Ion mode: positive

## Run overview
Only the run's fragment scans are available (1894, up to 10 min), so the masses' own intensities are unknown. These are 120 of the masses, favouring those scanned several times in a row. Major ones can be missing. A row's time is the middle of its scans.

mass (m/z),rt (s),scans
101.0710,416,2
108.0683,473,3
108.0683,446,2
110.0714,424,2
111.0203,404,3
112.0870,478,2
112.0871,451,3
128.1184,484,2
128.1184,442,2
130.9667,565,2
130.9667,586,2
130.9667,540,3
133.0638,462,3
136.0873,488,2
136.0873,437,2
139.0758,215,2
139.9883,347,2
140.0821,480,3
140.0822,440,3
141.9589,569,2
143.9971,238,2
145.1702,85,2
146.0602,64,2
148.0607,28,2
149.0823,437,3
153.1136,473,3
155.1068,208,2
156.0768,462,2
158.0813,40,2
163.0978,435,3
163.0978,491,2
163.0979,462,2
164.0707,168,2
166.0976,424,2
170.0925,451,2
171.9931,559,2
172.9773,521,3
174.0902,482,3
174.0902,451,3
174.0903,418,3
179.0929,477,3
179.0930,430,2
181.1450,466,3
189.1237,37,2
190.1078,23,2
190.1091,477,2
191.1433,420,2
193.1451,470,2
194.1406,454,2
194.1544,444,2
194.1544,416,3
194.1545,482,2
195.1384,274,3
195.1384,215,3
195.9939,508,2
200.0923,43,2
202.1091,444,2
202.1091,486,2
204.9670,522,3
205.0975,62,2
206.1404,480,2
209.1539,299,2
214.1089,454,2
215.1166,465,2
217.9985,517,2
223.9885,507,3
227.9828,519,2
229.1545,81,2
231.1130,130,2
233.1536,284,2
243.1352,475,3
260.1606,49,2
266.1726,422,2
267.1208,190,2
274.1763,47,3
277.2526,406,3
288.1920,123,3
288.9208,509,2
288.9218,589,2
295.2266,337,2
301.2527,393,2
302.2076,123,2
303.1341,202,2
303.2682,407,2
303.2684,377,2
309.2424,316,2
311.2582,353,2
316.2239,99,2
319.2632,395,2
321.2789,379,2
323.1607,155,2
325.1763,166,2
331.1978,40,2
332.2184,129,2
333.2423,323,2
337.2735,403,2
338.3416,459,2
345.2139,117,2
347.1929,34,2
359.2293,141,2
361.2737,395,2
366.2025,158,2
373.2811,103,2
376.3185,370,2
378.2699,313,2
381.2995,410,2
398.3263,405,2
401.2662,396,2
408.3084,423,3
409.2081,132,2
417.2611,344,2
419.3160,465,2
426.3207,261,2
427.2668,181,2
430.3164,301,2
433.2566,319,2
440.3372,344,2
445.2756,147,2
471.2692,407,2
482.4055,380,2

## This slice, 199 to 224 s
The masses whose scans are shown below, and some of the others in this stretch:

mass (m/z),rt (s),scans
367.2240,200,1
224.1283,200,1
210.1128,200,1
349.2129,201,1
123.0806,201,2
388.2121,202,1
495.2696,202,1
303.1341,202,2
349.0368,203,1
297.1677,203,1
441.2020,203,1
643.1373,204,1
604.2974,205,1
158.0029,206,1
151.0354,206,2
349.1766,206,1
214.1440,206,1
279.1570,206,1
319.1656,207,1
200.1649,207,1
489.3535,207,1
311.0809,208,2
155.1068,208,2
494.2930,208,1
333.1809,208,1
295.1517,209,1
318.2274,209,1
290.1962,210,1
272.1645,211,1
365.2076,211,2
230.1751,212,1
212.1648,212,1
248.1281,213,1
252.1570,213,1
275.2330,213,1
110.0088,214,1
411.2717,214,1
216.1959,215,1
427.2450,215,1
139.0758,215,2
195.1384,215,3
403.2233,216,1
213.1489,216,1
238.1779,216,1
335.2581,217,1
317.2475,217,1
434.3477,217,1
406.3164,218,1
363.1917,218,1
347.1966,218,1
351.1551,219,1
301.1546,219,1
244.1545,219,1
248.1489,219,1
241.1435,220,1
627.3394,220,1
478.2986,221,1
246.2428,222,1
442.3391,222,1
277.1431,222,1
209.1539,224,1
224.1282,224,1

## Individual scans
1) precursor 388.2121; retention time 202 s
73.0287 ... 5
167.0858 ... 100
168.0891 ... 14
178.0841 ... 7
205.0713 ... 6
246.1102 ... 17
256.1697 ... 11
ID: The ion is C22H30NO5+. (p = 0.98).
Annotated peaks:
- 256.1697: C17H22NO+
- 167.0858: C13H11+
- 73.0287: C3H5O2+

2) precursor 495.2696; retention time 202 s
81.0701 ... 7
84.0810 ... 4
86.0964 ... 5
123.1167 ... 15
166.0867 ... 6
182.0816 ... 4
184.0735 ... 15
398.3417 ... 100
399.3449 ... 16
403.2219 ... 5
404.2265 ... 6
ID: Fragments with one fitting formula: 166.0867 C9H12NO2+, 123.1167 C9H15+, 81.0701 C6H9+. No formula scored well. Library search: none.

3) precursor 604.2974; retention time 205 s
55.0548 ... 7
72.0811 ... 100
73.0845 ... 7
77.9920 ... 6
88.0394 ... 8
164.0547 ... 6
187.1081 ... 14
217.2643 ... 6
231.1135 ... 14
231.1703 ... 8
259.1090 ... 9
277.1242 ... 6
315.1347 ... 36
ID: Fragments with one fitting formula: 88.0394 C3H6NO2+, 72.0811 C4H10N+, 55.0548 C4H7+. No formula scored well. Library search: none.

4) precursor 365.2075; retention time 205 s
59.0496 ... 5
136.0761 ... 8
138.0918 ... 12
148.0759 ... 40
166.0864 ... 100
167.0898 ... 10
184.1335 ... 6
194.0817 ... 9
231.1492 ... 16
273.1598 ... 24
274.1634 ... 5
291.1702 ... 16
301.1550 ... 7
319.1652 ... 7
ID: Ion formula probably C19H29N2O5+. (p = 0.75).
Annotated peaks:
- 319.1652: C17H23N2O4+ loss of C2H6O
- 301.1550: C17H21N2O3+
- 291.1702: C16H23N2O3+ loss of C3H6O2
- 273.1598: C16H21N2O2+ loss of C3H8O3
- 231.1492: C14H19N2O+
- 194.0817: C10H12NO3+
- 184.1335: C10H18NO2+
- 166.0864: C9H12NO2+
- 148.0759: C9H10NO+
- 138.0918: C8H12NO+
- 136.0761: C8H10NO+
- 59.0496: C3H7O+

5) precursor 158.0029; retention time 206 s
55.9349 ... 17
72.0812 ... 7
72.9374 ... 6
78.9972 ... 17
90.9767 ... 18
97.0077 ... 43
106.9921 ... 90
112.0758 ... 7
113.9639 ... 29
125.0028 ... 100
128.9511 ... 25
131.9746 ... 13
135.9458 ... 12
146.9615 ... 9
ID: No formula scored well. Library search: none.

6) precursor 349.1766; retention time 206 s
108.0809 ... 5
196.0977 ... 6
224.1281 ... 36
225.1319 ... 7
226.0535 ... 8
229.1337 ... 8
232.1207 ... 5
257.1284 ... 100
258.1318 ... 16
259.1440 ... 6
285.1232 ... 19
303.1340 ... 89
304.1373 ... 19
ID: Likely formula C18H24N2O5 ([M+H]+, ion C18H25N2O5+). (p = 0.70).
Annotated peaks:
- 303.1340: C16H19N2O4+ loss of C2H6O
- 285.1232: C16H17N2O3+
- 259.1440: C15H19N2O2+ loss of C3H6O3
- 257.1284: C15H17N2O2+ loss of C3H8O3
- 229.1337: C14H17N2O+
- 224.1281: C12H18NO3+
- 196.0977: C10H14NO3+
- 108.0809: C7H10N+

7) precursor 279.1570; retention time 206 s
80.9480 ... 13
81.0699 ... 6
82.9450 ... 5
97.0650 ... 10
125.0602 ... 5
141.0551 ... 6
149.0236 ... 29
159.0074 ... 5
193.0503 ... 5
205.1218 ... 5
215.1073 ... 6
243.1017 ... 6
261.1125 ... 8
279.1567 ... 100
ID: Fragments with one fitting formula: 141.0551 C7H9O3+, 125.0602 C7H9O2+, 97.0650 C6H9O+, 81.0699 C6H9+. No formula scored well. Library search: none.

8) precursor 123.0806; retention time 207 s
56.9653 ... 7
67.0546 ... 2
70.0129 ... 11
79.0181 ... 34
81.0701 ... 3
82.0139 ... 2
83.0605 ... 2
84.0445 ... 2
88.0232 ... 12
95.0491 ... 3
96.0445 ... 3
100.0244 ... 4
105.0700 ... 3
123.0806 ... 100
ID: Likely formula C8H10O ([M+H]+, ion C8H11O+).

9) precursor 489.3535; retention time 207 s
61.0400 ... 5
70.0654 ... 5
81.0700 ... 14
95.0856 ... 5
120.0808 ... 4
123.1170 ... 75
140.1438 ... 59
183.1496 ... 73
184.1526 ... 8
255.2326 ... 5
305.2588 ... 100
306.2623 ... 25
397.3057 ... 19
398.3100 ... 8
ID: Fragments with one fitting formula: 140.1438 C9H18N+, 123.1170 C9H15+, 95.0856 C7H11+, 81.0700 C6H9+, 70.0654 C4H8N+. No formula scored well. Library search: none.

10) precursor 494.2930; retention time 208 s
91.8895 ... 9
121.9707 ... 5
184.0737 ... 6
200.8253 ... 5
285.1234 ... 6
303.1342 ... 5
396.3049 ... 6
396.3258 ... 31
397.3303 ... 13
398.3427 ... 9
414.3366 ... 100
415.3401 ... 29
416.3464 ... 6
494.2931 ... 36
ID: Likely formula C27H43NO5S ([M+H]+, ion C27H44NO5S+). (p = 0.77).
Annotated peaks:
- 494.2931: precursor
- 414.3366: C27H44NO2+ loss of SO3
- 398.3427: C27H44NO+ loss of O4S
- 396.3258: C27H42NO+ loss of H2O4S

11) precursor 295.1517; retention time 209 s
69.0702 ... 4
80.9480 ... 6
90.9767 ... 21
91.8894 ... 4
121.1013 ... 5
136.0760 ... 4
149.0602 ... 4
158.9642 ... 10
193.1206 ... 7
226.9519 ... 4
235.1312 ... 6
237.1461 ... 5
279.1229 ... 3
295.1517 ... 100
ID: The ion is C14H24NaO5+. Another ion of the same compound would help confirm this.

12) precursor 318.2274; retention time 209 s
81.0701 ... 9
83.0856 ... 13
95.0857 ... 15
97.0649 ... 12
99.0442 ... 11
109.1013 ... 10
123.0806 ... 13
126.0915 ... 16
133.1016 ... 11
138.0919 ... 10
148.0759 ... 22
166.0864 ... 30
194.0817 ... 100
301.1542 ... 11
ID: Ion formula probably C16H32NO5+. Another ion of the same compound would help confirm this. (p = 0.53).
Annotated peaks:
- 166.0864: C9H12NO2+
- 148.0759: C9H10NO+
- 138.0919: C8H12NO+
- 133.1016: C10H13+
- 126.0915: C7H12NO+
- 123.0806: C8H11O+
- 109.1013: C8H13+
- 99.0442: C5H7O2+
- 97.0649: C6H9O+
- 95.0857: C7H11+
- 83.0856: C6H11+
- 81.0701: C6H9+

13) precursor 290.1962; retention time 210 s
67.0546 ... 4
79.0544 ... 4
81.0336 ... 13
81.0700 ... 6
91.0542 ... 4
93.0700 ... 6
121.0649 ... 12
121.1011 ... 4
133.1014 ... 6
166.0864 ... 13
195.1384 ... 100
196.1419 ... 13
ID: Likely formula C14H24O5 ([M+NH4]+, ion C14H28NO5+). A better scan would help confirm this. (p = 0.85).
Annotated peaks:
- 195.1384: C12H19O2+
- 133.1014: C10H13+
- 121.1011: C9H13+
- 121.0649: C8H9O+
- 93.0700: C7H9+
- 91.0542: C7H7+
- 81.0700: C6H9+
- 81.0336: C5H5O+
- 79.0544: C6H7+
- 67.0546: C5H7+

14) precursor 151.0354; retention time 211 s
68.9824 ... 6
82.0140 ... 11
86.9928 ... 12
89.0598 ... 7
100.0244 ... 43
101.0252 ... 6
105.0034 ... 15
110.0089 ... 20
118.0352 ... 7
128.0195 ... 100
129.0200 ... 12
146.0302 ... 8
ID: Likely magnesium adduct ion: MgC5H7N2O2+. (p = 0.79)

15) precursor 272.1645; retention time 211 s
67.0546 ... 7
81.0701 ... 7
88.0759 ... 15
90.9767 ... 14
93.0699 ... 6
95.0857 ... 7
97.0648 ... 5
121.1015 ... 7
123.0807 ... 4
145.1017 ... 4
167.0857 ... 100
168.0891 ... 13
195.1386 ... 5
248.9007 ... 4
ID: The ion is C17H22NO2+. (p = 1.00). Likely class: Benzene and substituted derivatives.
Annotated peaks:
- 195.1386: C12H19O2+ loss of C5H3N
- 167.0857: C13H11+
- 145.1017: C11H13+
- 123.0807: C8H11O+
- 121.1015: C9H13+
- 97.0648: C6H9O+
- 95.0857: C7H11+
- 93.0699: C7H9+
- 81.0701: C6H9+
- 67.0546: C5H7+

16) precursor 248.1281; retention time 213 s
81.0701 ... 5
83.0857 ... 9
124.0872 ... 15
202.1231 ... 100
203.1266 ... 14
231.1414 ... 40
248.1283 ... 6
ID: Likely formula C14H17NO3 ([M+H]+, ion C14H18NO3+). (p = 0.91).
Annotated peaks:
- 248.1283: precursor
- 202.1231: C13H16NO+ loss of CH2O2
- 83.0857: C6H11+
- 81.0701: C6H9+

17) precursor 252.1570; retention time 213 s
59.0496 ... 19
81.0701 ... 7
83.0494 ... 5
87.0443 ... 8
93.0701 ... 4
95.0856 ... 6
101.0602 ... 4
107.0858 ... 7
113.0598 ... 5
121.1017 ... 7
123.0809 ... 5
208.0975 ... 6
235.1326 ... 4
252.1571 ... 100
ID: Ion formula probably C12H23NNaO3+. A better scan would help confirm this. (p = 0.72).
Annotated peaks:
- 252.1571: precursor
- 123.0809: C8H11O+
- 121.1017: C9H13+
- 113.0598: C6H9O2+
- 107.0858: C8H11+
- 101.0602: C5H9O2+
- 95.0856: C7H11+
- 93.0701: C7H9+
- 87.0443: C4H7O2+
- 83.0494: C5H7O+
- 81.0701: C6H9+
- 59.0496: C3H7O+
Structure candidates for C12H23NO3 [M+Na]+, most likely first:
- Icaridin, CCC(C)OC(=O)N1CCCCC1CCO 0.21
- not listed 0.79

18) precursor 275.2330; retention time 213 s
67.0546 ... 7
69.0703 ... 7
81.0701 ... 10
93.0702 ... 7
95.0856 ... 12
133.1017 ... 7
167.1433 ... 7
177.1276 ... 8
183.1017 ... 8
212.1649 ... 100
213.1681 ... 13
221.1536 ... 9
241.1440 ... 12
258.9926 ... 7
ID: Ion formula probably C14H31N2O3+. (p = 0.86).
Annotated peaks:
- 212.1649: C12H22NO2+
- 167.1433: C11H19O+
- 133.1017: C10H13+
- 95.0856: C7H11+
- 93.0702: C7H9+
- 81.0701: C6H9+
- 69.0703: C5H9+
- 67.0546: C5H7+

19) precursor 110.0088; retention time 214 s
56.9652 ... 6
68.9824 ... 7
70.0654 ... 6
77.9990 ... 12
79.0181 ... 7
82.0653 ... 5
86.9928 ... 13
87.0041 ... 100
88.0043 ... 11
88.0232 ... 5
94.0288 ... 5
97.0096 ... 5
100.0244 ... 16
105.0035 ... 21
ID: Likely magnesium adduct ion: MgC3H4NO2+. (p = 0.94)

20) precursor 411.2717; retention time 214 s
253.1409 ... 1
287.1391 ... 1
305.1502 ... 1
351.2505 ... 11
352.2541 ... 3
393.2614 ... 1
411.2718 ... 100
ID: Likely formula C21H40O6 ([M+Na]+, ion C21H40NaO6+). (p = 0.99).
Annotated peaks:
- 411.2718: precursor
- 393.2614: C21H38NaO5+ loss of H2O
- 351.2505: C19H36NaO4+ loss of C2H4O2
- 253.1409: C12H22NaO4+

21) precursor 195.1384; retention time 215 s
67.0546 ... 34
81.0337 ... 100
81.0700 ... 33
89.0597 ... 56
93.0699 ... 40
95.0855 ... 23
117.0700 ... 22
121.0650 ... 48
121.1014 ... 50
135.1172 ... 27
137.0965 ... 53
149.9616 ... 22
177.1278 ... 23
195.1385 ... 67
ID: Ion formula probably C12H19O2+. A better scan would help confirm this. (p = 0.90).
Annotated peaks:
- 195.1385: precursor
- 177.1278: C12H17O+ loss of H2O
- 137.0965: C9H13O+ loss of C3H6O
- 135.1172: C10H15+ loss of C2H4O2
- 121.1014: C9H13+ loss of C3H6O2
- 121.0650: C8H9O+ loss of C4H10O
- 117.0700: C9H9+
- 95.0855: C7H11+
- 93.0699: C7H9+
- 81.0700: C6H9+
- 81.0337: C5H5O+
- 67.0546: C5H7+

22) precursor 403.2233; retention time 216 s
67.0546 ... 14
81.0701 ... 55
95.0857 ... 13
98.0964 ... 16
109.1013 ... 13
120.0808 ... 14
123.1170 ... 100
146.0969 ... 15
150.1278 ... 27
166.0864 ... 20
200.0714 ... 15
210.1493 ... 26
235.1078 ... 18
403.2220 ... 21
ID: Ion formula probably C22H31N2O5+. (p = 0.63).
Annotated peaks:
- 403.2220: precursor
- 235.1078: C12H15N2O3+
- 210.1493: C12H20NO2+
- 200.0714: C12H10NO2+
- 166.0864: C9H12NO2+
- 150.1278: C10H16N+
- 146.0969: C10H12N+
- 123.1170: C9H15+
- 120.0808: C8H10N+
- 109.1013: C8H13+
- 98.0964: C6H12N+
- 95.0857: C7H11+
- 81.0701: C6H9+
- 67.0546: C5H7+

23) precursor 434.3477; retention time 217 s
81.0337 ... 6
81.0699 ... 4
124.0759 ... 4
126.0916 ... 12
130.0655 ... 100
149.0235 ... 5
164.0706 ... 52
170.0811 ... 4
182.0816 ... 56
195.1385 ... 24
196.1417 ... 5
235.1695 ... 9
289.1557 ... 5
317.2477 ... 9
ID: Candidate ion formulas, none certain: C23H48NO6+ 0.81. If C23H48NO6+: fragments: 317.2477 C21H33O2+, 235.1695 C15H23O2+, 195.1385 C12H19O2+, 182.0816 C9H12NO3+, 170.0811 C8H12NO3+, 164.0706 C9H10NO2+, 81.0699 C6H9+, 81.0337 C5H5O+. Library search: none.

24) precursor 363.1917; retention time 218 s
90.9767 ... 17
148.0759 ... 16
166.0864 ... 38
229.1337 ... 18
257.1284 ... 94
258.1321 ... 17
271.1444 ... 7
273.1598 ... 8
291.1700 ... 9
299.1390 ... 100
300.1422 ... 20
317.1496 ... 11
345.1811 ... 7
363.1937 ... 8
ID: Likely formula C19H26N2O5 ([M+H]+, ion C19H27N2O5+). A better scan would help confirm this. (p = 0.81).
Annotated peaks:
- 363.1937: precursor
- 345.1811: C19H25N2O4+ loss of H2O
- 317.1496: C17H21N2O4+ loss of C2H6O
- 299.1390: C17H19N2O3+
- 291.1700: C16H23N2O3+ loss of C3H4O2
- 273.1598: C16H21N2O2+ loss of C3H6O3
- 271.1444: C16H19N2O2+ loss of C3H8O3
- 257.1284: C15H17N2O2+
- 229.1337: C14H17N2O+
- 166.0864: C9H12NO2+
- 148.0759: C9H10NO+

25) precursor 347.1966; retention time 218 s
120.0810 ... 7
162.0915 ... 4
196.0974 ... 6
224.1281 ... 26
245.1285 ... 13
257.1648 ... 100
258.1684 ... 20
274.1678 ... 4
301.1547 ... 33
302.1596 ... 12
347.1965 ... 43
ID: Likely formula C19H26N2O4 ([M+H]+, ion C19H27N2O4+). (p = 0.71).
Annotated peaks:
- 347.1965: precursor
- 301.1547: C17H21N2O3+ loss of C2H6O
- 257.1648: C16H21N2O+ loss of C3H6O3
- 245.1285: C14H17N2O2+
- 224.1281: C12H18NO3+
- 196.0974: C10H14NO3+
- 162.0915: C10H12NO+
- 120.0810: C8H10N+

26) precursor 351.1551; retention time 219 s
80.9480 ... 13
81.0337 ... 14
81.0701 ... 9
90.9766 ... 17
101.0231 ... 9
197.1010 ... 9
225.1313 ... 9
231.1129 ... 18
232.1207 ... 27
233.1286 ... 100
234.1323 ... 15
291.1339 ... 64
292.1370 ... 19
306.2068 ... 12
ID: Ion formula probably C17H23N2O6+. Another ion of the same compound would help confirm this. (p = 0.60).
Annotated peaks:
- 291.1339: C15H19N2O4+ loss of C2H4O2
- 233.1286: C13H17N2O2+
- 232.1207: C13H16N2O2+•
- 231.1129: C13H15N2O2+
- 101.0231: C4H5O3+
- 81.0701: C6H9+
- 81.0337: C5H5O+

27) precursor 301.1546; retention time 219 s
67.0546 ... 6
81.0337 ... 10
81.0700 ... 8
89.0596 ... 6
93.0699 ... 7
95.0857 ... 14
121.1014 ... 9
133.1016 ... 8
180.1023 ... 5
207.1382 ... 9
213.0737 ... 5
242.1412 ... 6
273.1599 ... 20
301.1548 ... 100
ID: The ion is C17H21N2O3+. A better scan would help confirm this. (p = 0.96).
Annotated peaks:
- 301.1548: precursor
- 273.1599: C16H21N2O2+ loss of CO
- 242.1412: C15H18N2O+•
- 207.1382: C13H19O2+ loss of C4H2N2O
- 180.1023: C10H14NO2+
- 133.1016: C10H13+
- 121.1014: C9H13+
- 95.0857: C7H11+
- 93.0699: C7H9+
- 81.0700: C6H9+
- 81.0337: C5H5O+
- 67.0546: C5H7+

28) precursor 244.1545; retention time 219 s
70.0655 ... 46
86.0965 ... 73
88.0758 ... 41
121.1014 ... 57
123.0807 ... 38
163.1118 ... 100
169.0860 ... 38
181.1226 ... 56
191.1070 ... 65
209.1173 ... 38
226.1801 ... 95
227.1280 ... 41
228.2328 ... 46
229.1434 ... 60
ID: The ion is C12H22NO4+. (p = 1.00).
Annotated peaks:
- 227.1280: C12H19O4+ loss of NH3
- 209.1173: C12H17O3+ loss of H2O + NH3
- 191.1070: C12H15O2+ loss of 2 H2O + NH3
- 181.1226: C11H17O2+ loss of CH5NO2
- 169.0860: C9H13O3+ loss of C3H9NO
- 163.1118: C11H15O+
- 123.0807: C8H11O+
- 121.1014: C9H13+

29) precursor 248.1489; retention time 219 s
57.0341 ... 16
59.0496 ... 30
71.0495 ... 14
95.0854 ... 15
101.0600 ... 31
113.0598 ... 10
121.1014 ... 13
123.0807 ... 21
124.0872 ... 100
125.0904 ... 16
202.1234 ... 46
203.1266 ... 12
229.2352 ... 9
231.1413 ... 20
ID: Ion formula probably C11H22NO5+. A better scan would help confirm this.

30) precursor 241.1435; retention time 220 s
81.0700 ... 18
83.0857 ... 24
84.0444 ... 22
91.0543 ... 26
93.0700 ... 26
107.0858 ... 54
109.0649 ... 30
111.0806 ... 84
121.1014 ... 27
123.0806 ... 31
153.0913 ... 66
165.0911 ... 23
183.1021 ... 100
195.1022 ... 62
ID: Losses from the precursor: C2H6O to 195.1022. Fragments with one fitting formula: 153.0913 C9H13O2+, 123.0806 C8H11O+, 121.1014 C9H13+, 111.0806 C7H11O+, 109.0649 C7H9O+, 107.0858 C8H11+, 93.0700 C7H9+, 91.0543 C7H7+, 83.0857 C6H11+, 81.0700 C6H9+. No formula scored well. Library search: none.

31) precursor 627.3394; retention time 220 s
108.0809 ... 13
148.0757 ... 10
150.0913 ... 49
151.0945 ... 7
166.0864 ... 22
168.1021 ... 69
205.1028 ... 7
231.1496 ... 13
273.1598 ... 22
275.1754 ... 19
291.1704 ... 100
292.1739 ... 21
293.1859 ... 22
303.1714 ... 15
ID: Likely formula C33H46N4O8 ([M+H]+, ion C33H47N4O8+). (p = 0.90).
Annotated peaks:
- 303.1714: C17H23N2O3+
- 293.1859: C16H25N2O3+
- 291.1704: C16H23N2O3+
- 275.1754: C16H23N2O2+
- 273.1598: C16H21N2O2+
- 231.1496: C14H19N2O+
- 168.1021: C9H14NO2+
- 166.0864: C9H12NO2+
- 150.0913: C9H12NO+
- 148.0757: C9H10NO+
- 108.0809: C7H10N+

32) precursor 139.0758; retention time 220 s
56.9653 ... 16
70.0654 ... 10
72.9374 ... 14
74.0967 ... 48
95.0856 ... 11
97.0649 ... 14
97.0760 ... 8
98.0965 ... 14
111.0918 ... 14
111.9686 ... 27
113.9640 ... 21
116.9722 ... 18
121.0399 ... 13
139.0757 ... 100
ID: Losses from the precursor: C2H2O to 97.0649, CO2 to 95.0856. Fragments with one fitting formula: 97.0760 C5H9N2+, 97.0649 C6H9O+, 95.0856 C7H11+, 74.0967 C4H12N+, 70.0654 C4H8N+. No formula scored well. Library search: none.

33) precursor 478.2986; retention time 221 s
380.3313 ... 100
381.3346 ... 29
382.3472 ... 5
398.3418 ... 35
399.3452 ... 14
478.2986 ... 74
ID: Ion formula probably C27H44NO4S+. (p = 0.63). Likely class: Steroids and steroid derivatives.
Annotated peaks:
- 478.2986: precursor
- 398.3418: C27H44NO+ loss of SO3
- 382.3472: C27H44N+ loss of O4S
- 380.3313: C27H42N+ loss of H2O4S

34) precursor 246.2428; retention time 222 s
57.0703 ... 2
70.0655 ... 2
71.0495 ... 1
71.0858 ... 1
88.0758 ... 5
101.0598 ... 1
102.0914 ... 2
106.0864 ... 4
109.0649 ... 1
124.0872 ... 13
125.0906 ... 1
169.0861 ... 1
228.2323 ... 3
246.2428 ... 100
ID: The ion is C14H32NO2+. (p = 1.00).
Annotated peaks:
- 246.2428: precursor
- 228.2323: C14H30NO+ loss of H2O
- 101.0598: C5H9O2+
- 71.0858: C5H11+
- 71.0495: C4H7O+
- 57.0703: C4H9+

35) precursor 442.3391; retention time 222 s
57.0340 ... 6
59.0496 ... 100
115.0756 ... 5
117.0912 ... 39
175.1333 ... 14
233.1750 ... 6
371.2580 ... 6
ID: [M+NH4]+ of C21H44O8, probably PPG (7), CC(O)COC(C)COC(C)COC(C)COC(C)COC(C)COC(C)CO. (p = 0.84).
Annotated peaks:
- 233.1750: C12H25O4+
- 175.1333: C9H19O3+
- 117.0912: C6H13O2+
- 115.0756: C6H11O2+
- 59.0496: C3H7O+
- 57.0340: C3H5O+
Structure candidates for C21H44O8 [M+NH4]+, most likely first:
- PPG (7), CC(O)COC(C)COC(C)COC(C)COC(C)COC(C)COC(C)CO 0.84
- CC(O)COCC(C)OCC(C)OCC(C)OCC(C)OCC(C)OCC(C)O 0.03
- not listed 0.13

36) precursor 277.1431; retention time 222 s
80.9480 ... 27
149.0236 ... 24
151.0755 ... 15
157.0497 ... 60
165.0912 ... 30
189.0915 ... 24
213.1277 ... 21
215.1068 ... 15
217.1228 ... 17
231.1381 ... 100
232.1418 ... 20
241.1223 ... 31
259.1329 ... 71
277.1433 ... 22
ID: Likely formula C16H20O4 ([M+H]+, ion C16H21O4+). (p = 0.85).
Annotated peaks:
- 277.1433: precursor
- 259.1329: C16H19O3+ loss of H2O
- 241.1223: C16H17O2+ loss of 2 H2O
- 231.1381: C15H19O2+ loss of CH2O2
- 217.1228: C14H17O2+ loss of C2H4O2
- 215.1068: C14H15O2+ loss of C2H6O2
- 213.1277: C15H17O+ loss of CH2O2 + H2O
- 189.0915: C12H13O2+ loss of C4H8O2
- 165.0912: C10H13O2+
- 157.0497: C7H9O4+
- 151.0755: C9H11O2+
- 149.0236: C8H5O3+
Structure candidates for C16H20O4 [M+H]+, most likely first:
- CC1=C(C)C(=O)C(CCC2(C)CCC(=O)O2)=C(C)C1=O 0.08
- CC(=CCC1=C(C)C(=O)C(C)=C(C)C1=O)CCC(=O)O 0.08
- not listed 0.84

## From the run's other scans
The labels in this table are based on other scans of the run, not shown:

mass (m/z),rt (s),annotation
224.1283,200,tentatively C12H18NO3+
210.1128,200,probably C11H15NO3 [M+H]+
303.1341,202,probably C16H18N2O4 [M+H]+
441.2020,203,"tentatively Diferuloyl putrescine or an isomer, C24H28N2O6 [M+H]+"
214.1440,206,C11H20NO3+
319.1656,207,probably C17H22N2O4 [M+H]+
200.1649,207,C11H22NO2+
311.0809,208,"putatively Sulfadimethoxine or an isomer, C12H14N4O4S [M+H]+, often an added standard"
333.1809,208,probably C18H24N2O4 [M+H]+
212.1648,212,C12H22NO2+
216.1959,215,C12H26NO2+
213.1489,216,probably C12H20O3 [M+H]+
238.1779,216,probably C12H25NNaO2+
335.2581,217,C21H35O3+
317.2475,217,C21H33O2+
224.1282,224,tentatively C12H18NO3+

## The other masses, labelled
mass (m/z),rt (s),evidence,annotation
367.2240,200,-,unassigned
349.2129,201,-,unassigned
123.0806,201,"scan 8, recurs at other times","probably C8H10O [M+H]+ (perhaps background, or a peak's tail)"
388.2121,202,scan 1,C22H30NO5+
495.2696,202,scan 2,unassigned
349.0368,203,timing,"probably [M+K]+ of the molecule that gives 311.0809 (putatively Sulfadimethoxine or an isomer), often an added standard"
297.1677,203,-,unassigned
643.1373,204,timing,"probably [2M+Na]+ of the molecule that gives 311.0809 (putatively Sulfadimethoxine or an isomer), often an added standard"
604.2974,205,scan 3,unassigned
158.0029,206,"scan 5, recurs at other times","unassigned (perhaps background, or a peak's tail)"
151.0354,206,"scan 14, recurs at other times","probably a magnesium adduct ion (perhaps background, or a peak's tail)"
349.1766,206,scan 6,probably C18H24N2O5 [M+H]+
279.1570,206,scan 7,unassigned
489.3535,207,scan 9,unassigned
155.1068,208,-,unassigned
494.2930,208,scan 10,probably C27H43NO5S [M+H]+
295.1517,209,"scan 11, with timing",probably [M+Na]+ of the molecule that gives 290.1962 (C14H24O5)
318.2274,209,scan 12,tentatively C16H32NO5+
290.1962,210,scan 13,probably C14H24O5 [M+NH4]+
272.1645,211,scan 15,C17H22NO2+
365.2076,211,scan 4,tentatively C19H29N2O5+
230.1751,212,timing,probably [M+NH4]+ of the molecule that gives 213.1489 (C12H20O3)
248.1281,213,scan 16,probably C14H17NO3 [M+H]+
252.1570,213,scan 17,tentatively C12H23NNaO3+
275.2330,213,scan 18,tentatively C14H31N2O3+
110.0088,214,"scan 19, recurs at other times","probably a magnesium adduct ion (perhaps background, or a peak's tail)"
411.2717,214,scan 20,probably C21H40O6 [M+Na]+
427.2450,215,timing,probably [M+K]+ of the molecule that gives 411.2717 (C21H40O6)
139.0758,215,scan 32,unassigned
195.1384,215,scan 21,tentatively C12H19O2+
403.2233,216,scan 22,tentatively C22H31N2O5+
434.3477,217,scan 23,unassigned
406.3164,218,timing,probably [M+NH4]+ of the molecule that gives 411.2717 (C21H40O6)
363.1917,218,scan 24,probably C19H26N2O5 [M+H]+
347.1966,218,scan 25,probably C19H26N2O4 [M+H]+
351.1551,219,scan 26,tentatively C17H23N2O6+
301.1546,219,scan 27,probably C17H21N2O3+
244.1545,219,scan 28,C12H22NO4+
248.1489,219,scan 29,tentatively C11H22NO5+
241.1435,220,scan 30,unassigned
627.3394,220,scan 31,probably C33H46N4O8 [M+H]+
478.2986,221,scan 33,tentatively C27H44NO4S+
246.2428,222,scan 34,C14H32NO2+
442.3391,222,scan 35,"likely PPG (7), C21H44O8 [M+NH4]+, usually a lab contaminant"
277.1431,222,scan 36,probably C16H20O4 [M+H]+
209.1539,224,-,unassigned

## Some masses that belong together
- At 208 s, 3 masses probably come from one molecule, putatively Sulfadimethoxine or an isomer (C12H14N4O4S), often an added standard: 311.0809 [M+H]+, 349.0368 [M+K]+ and 643.1373 [2M+Na]+.
- At 210 s, 2 masses probably come from one molecule, C14H24O5: 290.1962 [M+NH4]+ and 295.1517 [M+Na]+.
- At 214 s, 3 masses probably come from one molecule, C21H40O6: 411.2717 [M+Na]+, 406.3164 [M+NH4]+ and 427.2450 [M+K]+.
- At 216 s, 2 masses probably come from one molecule, C12H20O3: 213.1489 [M+H]+ and 230.1751 [M+NH4]+.